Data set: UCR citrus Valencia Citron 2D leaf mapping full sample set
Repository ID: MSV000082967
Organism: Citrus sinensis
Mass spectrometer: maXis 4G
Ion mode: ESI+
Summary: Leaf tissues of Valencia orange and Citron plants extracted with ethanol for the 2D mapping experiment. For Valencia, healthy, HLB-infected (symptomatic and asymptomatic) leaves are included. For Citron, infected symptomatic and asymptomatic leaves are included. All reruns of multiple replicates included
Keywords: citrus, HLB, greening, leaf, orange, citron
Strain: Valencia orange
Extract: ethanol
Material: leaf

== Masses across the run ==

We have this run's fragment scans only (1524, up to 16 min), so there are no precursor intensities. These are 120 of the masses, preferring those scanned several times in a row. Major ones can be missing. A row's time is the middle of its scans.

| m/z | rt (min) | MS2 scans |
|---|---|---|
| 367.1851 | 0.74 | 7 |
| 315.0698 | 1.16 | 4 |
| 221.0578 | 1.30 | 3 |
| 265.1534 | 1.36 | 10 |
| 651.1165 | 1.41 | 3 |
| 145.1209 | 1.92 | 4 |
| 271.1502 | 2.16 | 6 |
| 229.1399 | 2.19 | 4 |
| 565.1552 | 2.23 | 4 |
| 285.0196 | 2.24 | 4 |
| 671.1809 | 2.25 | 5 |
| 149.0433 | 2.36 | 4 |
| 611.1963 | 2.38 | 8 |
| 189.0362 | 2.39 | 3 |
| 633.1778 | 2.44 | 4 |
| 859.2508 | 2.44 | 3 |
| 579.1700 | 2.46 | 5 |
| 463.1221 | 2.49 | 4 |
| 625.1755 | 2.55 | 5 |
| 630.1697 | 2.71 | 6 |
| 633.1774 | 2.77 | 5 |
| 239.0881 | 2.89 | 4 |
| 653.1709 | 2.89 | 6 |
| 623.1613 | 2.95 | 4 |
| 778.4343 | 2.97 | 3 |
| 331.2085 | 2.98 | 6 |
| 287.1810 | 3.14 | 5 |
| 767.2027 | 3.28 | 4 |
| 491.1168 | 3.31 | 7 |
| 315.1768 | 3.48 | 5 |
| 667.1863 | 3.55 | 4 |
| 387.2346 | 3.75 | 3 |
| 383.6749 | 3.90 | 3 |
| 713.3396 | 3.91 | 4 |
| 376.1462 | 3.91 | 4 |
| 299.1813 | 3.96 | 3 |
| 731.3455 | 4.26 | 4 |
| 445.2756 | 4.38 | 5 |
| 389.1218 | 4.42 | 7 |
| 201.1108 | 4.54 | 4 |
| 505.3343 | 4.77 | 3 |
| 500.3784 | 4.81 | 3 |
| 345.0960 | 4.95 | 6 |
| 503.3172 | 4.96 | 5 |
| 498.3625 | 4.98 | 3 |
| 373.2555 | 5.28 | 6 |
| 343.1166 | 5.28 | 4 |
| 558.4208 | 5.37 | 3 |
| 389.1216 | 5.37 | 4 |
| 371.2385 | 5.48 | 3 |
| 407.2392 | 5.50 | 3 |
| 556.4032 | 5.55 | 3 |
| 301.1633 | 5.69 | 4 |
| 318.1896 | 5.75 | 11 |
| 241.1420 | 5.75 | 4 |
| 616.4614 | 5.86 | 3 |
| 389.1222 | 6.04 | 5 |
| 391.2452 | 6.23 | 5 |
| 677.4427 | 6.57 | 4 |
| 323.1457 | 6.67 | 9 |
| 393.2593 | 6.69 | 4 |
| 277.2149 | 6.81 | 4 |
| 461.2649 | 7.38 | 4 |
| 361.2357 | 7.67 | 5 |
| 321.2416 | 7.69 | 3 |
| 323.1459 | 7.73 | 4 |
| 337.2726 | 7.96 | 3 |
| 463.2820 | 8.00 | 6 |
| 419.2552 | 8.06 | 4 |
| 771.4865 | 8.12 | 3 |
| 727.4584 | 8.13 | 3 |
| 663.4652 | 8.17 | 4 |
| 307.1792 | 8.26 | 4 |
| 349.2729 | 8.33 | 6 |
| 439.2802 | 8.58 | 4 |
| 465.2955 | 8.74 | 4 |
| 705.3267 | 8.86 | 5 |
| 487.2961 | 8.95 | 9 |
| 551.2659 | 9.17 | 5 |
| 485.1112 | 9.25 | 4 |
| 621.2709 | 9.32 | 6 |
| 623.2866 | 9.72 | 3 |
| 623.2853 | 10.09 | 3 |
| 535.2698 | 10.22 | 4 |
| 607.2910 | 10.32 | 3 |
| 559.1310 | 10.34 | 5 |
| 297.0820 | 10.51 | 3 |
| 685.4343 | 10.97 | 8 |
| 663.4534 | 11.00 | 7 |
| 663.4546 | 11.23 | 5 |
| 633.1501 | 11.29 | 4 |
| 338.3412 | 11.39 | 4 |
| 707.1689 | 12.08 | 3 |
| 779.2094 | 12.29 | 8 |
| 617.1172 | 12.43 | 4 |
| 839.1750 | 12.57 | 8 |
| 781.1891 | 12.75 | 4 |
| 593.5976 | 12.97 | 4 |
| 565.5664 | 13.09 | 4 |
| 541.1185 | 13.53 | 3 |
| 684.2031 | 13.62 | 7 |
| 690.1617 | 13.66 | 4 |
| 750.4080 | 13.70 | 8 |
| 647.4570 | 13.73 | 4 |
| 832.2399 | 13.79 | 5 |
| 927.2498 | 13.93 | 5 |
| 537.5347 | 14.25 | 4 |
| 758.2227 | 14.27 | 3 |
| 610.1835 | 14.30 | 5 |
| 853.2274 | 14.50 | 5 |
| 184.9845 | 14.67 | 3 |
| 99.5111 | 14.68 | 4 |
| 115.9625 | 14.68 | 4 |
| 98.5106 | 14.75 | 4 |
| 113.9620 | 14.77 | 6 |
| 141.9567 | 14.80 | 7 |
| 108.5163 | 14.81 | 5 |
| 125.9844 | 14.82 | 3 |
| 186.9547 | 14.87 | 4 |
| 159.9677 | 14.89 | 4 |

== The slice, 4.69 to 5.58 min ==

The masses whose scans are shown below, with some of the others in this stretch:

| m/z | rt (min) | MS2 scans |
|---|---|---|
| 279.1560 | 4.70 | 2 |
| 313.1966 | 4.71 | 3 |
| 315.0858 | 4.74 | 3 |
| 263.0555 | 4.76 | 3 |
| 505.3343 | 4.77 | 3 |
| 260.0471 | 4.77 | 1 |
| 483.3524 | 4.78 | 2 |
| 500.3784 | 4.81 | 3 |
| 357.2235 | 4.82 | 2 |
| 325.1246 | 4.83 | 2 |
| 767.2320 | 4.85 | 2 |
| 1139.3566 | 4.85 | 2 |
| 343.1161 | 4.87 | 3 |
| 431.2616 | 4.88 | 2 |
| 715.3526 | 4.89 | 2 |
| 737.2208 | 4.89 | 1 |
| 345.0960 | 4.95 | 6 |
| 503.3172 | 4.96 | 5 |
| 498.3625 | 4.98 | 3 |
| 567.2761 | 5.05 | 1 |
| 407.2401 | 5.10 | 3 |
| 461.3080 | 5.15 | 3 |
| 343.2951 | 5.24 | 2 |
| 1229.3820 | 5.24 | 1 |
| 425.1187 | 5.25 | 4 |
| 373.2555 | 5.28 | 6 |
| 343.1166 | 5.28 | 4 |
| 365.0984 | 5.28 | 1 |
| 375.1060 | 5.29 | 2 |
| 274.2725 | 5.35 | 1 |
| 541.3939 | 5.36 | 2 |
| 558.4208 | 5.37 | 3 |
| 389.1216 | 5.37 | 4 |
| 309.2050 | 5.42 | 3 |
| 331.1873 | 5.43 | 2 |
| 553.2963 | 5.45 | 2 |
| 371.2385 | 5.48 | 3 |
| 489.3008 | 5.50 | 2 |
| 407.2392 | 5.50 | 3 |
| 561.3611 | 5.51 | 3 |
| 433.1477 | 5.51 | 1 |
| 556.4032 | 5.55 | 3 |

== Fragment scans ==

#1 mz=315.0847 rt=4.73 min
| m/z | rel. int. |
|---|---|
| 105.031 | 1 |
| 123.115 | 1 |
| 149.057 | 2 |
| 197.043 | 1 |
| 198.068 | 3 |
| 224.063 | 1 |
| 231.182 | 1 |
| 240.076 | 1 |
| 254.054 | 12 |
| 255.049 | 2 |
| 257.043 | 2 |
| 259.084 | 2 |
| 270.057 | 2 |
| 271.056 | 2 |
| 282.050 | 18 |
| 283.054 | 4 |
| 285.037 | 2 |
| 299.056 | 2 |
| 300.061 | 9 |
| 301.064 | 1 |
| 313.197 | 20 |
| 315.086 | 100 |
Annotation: Ion C17H15O6+, likely [M+H]+ of C17H14O6; structure open.

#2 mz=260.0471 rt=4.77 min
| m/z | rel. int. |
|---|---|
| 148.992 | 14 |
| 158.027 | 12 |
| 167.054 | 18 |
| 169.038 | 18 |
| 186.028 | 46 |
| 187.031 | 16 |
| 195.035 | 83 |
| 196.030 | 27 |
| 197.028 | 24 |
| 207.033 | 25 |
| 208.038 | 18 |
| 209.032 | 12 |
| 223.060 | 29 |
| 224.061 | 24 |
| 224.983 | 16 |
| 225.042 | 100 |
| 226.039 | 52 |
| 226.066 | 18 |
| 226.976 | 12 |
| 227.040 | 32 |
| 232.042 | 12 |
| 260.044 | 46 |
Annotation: Tentative composition C12H10N3O2S+. A better scan would help confirm this. Much of the strong signal is not assigned to this ion.

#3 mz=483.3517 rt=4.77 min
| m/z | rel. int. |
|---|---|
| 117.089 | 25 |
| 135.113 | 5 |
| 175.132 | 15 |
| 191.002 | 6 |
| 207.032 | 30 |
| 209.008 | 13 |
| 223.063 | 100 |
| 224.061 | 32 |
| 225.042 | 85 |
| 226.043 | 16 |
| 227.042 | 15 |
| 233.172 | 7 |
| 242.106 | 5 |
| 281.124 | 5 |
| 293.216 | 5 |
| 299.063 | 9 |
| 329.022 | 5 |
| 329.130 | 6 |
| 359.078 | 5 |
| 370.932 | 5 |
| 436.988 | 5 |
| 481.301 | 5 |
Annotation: Likely siloxane background ion. (p = 0.95)

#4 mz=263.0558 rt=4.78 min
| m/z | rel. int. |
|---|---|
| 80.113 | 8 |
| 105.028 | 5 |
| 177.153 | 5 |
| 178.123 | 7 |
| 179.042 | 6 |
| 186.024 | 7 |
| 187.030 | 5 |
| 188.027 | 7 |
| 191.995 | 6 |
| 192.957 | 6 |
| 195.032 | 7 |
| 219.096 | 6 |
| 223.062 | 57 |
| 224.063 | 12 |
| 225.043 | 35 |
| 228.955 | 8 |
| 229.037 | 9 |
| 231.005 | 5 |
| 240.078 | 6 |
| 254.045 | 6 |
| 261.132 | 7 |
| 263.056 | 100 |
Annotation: Likely siloxane background ion. A better scan would help confirm this. (p = 0.93)

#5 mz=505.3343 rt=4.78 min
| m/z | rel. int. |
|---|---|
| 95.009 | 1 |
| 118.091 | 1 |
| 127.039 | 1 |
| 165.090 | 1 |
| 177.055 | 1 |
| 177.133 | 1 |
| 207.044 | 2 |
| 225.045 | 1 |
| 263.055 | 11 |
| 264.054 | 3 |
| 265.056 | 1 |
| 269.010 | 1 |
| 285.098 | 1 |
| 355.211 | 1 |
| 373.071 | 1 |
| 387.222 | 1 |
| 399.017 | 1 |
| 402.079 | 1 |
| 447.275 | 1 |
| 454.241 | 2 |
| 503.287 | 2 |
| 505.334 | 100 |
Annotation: Tentative composition C24H50NaO9+. This ion alone may not settle the call.

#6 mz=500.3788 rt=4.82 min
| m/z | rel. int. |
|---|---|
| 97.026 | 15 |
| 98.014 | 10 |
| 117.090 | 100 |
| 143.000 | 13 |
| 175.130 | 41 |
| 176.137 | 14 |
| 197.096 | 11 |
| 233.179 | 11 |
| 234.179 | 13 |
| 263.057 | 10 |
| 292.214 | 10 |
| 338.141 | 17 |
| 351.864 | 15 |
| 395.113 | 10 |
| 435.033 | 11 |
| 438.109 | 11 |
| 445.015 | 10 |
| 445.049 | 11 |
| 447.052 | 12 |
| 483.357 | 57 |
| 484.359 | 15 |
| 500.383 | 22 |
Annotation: The ion is C24H54NO9+. A better scan would help confirm this.

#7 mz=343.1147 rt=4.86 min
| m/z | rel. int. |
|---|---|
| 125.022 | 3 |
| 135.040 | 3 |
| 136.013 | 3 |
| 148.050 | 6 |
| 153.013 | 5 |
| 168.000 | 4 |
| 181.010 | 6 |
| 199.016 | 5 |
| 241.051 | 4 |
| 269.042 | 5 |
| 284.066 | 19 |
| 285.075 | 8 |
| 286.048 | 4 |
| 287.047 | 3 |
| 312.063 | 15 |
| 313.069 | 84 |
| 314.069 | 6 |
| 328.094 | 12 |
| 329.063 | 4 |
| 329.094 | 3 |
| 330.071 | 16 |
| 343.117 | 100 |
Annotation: Ion C19H19O6+, likely [M+H]+ of C19H18O6; structure open. A better scan would help confirm this. (p = 0.85).
Candidates for C19H18O6 [M+H]+, with the chance of each:
0.13 6-Demethoxytangeretin, COc1ccc(-c2cc(=O)c3c(OC)cc(OC)c(OC)c3o2)cc1
0.87 none of these
Peak formulas, by exact mass:
269.042 C15H9O5+ (loss of C4H10O)
285.075 C16H13O5+ (loss of C3H6O)
313.069 C17H13O6+ (loss of C2H6)
343.117 precursor

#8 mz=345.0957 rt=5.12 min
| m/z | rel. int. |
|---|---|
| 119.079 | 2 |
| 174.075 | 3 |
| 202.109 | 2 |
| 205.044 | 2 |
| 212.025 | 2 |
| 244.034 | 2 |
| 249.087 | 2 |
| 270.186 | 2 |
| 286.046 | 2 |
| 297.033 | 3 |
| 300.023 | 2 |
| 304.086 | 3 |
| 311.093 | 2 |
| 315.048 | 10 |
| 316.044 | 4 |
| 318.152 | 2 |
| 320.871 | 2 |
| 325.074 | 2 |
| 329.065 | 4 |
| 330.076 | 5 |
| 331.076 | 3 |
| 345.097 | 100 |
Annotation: Ion C18H17O7+, likely [M+H]+ of C18H16O7; structure open.

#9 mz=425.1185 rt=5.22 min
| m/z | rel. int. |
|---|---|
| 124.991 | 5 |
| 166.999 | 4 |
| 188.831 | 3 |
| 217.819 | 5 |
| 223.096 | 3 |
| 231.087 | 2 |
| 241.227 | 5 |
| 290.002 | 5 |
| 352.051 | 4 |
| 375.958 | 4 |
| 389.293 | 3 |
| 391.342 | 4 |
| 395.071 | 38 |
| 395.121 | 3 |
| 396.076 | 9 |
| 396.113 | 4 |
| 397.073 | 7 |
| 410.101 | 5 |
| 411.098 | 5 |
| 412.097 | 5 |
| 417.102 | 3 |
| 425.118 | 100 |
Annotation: The ion is C21H22NaO8+. A better scan would help confirm this.

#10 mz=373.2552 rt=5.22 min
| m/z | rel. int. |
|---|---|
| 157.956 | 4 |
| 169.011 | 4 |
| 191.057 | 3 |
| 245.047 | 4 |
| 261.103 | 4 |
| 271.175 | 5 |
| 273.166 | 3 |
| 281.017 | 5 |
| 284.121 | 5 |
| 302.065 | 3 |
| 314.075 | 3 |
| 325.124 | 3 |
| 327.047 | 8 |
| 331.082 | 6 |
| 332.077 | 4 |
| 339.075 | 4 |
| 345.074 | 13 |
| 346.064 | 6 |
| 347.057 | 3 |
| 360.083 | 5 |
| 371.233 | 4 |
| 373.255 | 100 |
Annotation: Tentative composition C18H38NaO6+. This ion alone may not settle the call.

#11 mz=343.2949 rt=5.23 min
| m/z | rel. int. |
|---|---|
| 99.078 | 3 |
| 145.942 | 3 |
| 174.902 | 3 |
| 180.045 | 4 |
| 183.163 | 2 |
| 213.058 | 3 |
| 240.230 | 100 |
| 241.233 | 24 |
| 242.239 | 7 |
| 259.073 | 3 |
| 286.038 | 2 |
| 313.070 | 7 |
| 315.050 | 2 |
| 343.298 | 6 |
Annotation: The ion is C19H39N2O3+. (p = 0.97). Likely class: Carboxylic acids and derivatives. A better scan would help confirm this.
Peak formulas, by exact mass:
240.230 C15H30NO+ (loss of C4H9NO2)
343.298 precursor

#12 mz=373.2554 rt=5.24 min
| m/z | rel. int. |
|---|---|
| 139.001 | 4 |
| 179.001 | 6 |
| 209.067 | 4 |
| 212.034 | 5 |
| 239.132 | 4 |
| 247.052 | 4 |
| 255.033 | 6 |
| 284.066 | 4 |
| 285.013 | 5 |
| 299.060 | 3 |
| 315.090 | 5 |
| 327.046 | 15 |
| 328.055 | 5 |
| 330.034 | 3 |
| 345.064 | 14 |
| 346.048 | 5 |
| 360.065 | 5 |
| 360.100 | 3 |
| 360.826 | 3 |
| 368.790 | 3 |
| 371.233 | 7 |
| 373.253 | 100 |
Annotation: Tentative composition C18H38NaO6+. This ion alone may not settle the call.

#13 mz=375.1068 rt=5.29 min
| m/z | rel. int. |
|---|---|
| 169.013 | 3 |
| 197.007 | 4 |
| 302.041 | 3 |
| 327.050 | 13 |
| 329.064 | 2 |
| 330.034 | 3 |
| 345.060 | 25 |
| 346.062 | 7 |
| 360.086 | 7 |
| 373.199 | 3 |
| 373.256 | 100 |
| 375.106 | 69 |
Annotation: The ion is C19H19O8+.

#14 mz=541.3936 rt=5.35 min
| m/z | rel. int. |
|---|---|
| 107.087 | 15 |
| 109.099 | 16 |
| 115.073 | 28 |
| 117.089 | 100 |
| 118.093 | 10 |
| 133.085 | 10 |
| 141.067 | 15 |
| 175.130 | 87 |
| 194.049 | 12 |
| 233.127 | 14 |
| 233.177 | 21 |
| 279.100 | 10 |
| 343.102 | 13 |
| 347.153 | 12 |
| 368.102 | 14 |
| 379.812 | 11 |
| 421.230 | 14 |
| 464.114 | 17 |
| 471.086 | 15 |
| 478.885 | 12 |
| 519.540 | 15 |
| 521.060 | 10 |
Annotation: The ion is C27H57O10+. Much of the strong signal is not assigned to this ion.

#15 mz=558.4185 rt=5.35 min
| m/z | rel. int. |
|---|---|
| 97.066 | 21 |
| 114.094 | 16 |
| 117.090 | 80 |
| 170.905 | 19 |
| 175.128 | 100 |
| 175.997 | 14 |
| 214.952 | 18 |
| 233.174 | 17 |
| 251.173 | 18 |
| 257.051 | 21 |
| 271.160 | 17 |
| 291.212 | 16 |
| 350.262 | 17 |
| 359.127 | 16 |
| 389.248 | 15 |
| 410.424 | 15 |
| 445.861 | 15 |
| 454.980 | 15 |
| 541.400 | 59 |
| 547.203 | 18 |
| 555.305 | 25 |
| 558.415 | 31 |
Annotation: Tentative composition C27H60NO10+. This ion alone may not settle the call. Much of the strong signal is not assigned to this ion.

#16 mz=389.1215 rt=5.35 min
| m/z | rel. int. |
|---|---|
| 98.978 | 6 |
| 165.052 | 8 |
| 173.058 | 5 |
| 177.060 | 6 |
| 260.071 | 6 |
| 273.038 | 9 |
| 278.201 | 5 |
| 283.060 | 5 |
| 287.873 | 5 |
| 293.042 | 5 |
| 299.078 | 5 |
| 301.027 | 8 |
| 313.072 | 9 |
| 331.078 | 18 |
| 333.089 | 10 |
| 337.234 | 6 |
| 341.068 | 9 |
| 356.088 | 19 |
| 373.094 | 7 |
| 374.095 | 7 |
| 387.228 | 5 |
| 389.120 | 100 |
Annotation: Tentatively Artemetin, COc1ccc(-c2oc3cc(OC)c(OC)c(O)c3c(=O)c2OC)cc1OC or a related isomer (C20H20O8, [M+H]+).

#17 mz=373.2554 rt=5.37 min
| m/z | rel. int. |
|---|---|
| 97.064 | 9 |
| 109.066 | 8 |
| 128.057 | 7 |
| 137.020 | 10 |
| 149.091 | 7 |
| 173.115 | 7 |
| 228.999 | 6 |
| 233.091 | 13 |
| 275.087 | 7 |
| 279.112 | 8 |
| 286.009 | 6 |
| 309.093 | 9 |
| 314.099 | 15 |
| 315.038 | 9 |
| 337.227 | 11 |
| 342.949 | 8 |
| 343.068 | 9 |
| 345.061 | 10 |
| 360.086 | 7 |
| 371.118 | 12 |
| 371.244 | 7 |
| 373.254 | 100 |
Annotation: Tentative composition C18H38NaO6+. This ion alone may not settle the call.

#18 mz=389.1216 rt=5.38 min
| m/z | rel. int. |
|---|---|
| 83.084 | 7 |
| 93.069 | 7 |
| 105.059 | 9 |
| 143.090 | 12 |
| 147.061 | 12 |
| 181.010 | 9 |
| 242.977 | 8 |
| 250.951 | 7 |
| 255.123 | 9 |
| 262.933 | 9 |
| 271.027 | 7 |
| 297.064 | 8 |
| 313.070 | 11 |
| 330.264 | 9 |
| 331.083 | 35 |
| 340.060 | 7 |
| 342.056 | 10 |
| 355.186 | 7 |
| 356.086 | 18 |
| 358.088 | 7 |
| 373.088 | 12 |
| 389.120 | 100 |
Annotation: Tentatively Artemetin, COc1ccc(-c2oc3cc(OC)c(OC)c(O)c3c(=O)c2OC)cc1OC or a related isomer (C20H20O8, [M+H]+).

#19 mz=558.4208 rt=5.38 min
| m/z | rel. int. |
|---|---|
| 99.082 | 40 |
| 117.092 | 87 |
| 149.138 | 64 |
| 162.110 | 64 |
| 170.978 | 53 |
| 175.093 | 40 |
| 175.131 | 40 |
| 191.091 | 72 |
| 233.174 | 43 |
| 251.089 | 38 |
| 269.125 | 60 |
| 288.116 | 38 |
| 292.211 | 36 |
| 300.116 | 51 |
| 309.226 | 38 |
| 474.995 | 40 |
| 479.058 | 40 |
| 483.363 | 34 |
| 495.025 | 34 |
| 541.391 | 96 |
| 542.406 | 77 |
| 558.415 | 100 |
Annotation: Tentative composition C27H60NO10+. This ion alone may not settle the call.

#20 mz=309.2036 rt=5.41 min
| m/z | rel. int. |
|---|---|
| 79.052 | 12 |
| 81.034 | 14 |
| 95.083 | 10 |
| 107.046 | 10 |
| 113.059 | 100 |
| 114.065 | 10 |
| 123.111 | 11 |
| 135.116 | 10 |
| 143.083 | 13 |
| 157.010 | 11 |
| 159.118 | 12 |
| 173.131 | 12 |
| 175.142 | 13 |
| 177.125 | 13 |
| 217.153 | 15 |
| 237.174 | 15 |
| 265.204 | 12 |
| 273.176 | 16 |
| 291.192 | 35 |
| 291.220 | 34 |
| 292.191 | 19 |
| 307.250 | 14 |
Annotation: Tentatively 2,5-bis(tert-butylperoxy)-2,5-dimethylhex-3-yne, CC(C)(C)OOC(C)(C)C#CC(C)(C)OOC(C)(C)C (C16H30O4, [M+Na]+). (p = 0.68).
Candidates for C16H30O4 [M+Na]+, with the chance of each:
0.68 2,5-bis(tert-butylperoxy)-2,5-dimethylhex-3-yne, CC(C)(C)OOC(C)(C)C#CC(C)(C)OOC(C)(C)C
0.32 none of these
Peak formulas, by exact mass:
81.034 C5H5O+
107.046 C5H8NaO+
113.059 C6H9O2+ (loss of C10H21NaO2)
135.116 C10H15+
173.131 C13H17+
177.125 C10H18NaO+ (loss of C6H12O3)
291.192 C16H28NaO3+ (loss of H2O)

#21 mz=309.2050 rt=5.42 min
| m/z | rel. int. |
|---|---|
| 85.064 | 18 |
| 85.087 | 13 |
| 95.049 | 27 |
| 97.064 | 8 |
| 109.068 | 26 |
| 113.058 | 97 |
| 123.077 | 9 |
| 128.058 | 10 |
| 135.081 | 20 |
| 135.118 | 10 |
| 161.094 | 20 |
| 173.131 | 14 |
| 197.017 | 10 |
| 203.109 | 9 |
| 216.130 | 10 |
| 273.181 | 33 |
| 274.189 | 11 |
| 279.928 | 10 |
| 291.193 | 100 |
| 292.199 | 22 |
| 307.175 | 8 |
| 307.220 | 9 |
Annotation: Tentative composition C18H29O4+. (p = 0.80).
Peak formulas, by exact mass:
85.064 C5H9O+
95.049 C6H7O+
97.064 C6H9O+
113.058 C6H9O2+ (loss of C12H20O2)
135.081 C9H11O+ (loss of C9H18O3)
173.131 C13H17+ (loss of C5H12O4)
291.193 C18H27O3+ (loss of H2O)

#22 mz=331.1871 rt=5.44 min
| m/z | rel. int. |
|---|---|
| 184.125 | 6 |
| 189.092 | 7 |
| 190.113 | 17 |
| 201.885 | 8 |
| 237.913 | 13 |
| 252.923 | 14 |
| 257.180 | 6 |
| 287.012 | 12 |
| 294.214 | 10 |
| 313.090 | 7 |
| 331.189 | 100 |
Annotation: Appears at about the same time as scan 20, and the two masses fit one molecule, C16H30O4, as [M+Na]+ there and [M+2Na-H]+ here. From this scan alone: Tentative composition C18H28NaO4+. This ion alone may not settle the call.

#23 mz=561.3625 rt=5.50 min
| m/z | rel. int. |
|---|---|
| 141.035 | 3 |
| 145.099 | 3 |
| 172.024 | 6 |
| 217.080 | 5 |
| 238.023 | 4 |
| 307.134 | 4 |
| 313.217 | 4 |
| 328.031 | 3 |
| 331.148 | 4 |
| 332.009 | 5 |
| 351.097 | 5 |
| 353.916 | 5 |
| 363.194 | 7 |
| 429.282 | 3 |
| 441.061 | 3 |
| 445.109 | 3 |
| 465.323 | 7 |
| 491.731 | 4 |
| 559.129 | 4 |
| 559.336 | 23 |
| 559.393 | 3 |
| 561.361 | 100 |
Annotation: Tentative composition C27H54NaO10+. This ion alone may not settle the call.

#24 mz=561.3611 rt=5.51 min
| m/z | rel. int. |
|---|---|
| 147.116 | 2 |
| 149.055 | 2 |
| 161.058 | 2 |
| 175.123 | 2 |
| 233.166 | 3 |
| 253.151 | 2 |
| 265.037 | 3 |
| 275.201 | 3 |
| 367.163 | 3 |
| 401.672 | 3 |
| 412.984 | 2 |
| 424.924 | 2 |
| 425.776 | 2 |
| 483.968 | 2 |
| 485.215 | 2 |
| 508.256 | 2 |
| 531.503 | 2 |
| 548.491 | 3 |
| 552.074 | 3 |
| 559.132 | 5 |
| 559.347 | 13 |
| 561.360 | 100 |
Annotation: Tentative composition C27H54NaO10+. This ion alone may not settle the call.

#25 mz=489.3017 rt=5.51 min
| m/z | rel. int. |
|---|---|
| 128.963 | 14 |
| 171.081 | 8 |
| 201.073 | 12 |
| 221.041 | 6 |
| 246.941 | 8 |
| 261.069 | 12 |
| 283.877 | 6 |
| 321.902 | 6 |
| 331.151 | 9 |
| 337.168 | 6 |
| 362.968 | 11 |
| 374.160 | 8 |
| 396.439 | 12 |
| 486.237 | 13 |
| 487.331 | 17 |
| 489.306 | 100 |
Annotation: Tentative composition C23H46NaO9+. This ion alone may not settle the call.

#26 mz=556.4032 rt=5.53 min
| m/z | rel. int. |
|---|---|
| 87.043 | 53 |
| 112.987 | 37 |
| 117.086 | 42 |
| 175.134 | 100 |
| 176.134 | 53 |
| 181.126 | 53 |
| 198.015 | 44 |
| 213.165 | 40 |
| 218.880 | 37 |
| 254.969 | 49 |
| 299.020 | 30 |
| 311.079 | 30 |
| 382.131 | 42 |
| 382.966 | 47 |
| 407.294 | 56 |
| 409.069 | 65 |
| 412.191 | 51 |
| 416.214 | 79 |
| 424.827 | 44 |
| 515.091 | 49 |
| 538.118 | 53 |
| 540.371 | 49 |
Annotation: Tentative composition C27H58NO10+. This ion alone may not settle the call. Much of the strong signal is not assigned to this ion.

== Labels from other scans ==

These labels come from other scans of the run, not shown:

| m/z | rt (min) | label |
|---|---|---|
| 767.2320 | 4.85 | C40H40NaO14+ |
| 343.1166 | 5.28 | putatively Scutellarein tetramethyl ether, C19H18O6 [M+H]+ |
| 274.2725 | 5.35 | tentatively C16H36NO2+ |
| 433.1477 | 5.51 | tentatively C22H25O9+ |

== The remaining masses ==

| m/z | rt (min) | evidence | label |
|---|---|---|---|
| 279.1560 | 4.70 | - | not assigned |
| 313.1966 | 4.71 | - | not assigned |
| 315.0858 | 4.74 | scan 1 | probably C17H14O6 [M+H]+ |
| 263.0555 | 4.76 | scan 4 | probably a siloxane background ion |
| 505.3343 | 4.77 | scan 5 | tentatively C24H50NaO9+ |
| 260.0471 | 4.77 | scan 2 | tentatively C12H10N3O2S+ (the spectrum may be mixed) |
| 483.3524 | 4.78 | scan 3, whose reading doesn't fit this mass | not assigned |
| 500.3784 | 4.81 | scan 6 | probably C24H54NO9+ |
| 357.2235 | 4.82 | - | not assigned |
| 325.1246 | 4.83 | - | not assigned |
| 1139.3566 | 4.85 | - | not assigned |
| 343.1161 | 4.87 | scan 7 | probably C19H18O6 [M+H]+ |
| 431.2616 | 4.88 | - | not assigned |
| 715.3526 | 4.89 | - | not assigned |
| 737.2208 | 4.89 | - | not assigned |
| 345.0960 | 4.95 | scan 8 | probably C18H16O7 [M+H]+ |
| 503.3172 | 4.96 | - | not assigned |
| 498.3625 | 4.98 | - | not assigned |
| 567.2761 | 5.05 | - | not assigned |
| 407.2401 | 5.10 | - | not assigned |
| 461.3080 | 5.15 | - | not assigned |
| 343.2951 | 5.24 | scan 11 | probably C19H39N2O3+ |
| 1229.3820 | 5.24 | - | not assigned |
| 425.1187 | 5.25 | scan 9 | probably C21H22NaO8+ |
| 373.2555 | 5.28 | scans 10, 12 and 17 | tentatively C18H38NaO6+ |
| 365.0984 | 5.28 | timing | probably [M+Na]+ of the molecule that gives 343.1166 (putatively Scutellarein tetramethyl ether) |
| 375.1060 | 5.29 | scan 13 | probably C19H19O8+ |
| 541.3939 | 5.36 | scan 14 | probably C27H57O10+ (the spectrum may be mixed) |
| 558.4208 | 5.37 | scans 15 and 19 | tentatively C27H60NO10+ (the spectrum may be mixed) |
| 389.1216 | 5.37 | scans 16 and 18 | tentatively Artemetin or an isomer, C20H20O8 [M+H]+ |
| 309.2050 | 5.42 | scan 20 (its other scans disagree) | tentatively 2,5-bis(tert-butylperoxy)-2,5-dimethylhex-3-yne, C16H30O4 [M+Na]+ |
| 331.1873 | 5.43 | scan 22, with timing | tentatively C18H28NaO4+, though it may just be [M+2Na-H]+ of the molecule that gives 309.2050 (C16H30O4) |
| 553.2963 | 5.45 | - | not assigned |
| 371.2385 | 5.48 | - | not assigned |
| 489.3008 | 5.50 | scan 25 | tentatively C23H46NaO9+ |
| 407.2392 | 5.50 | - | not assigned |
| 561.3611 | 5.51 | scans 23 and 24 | tentatively C27H54NaO10+ |
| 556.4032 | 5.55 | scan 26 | tentatively C27H58NO10+ (the spectrum may be mixed) |

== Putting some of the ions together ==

- At 5.28 min, 2 masses probably come from one molecule, putatively Scutellarein tetramethyl ether (C19H18O6): 343.1166 [M+H]+ and 365.0984 [M+Na]+.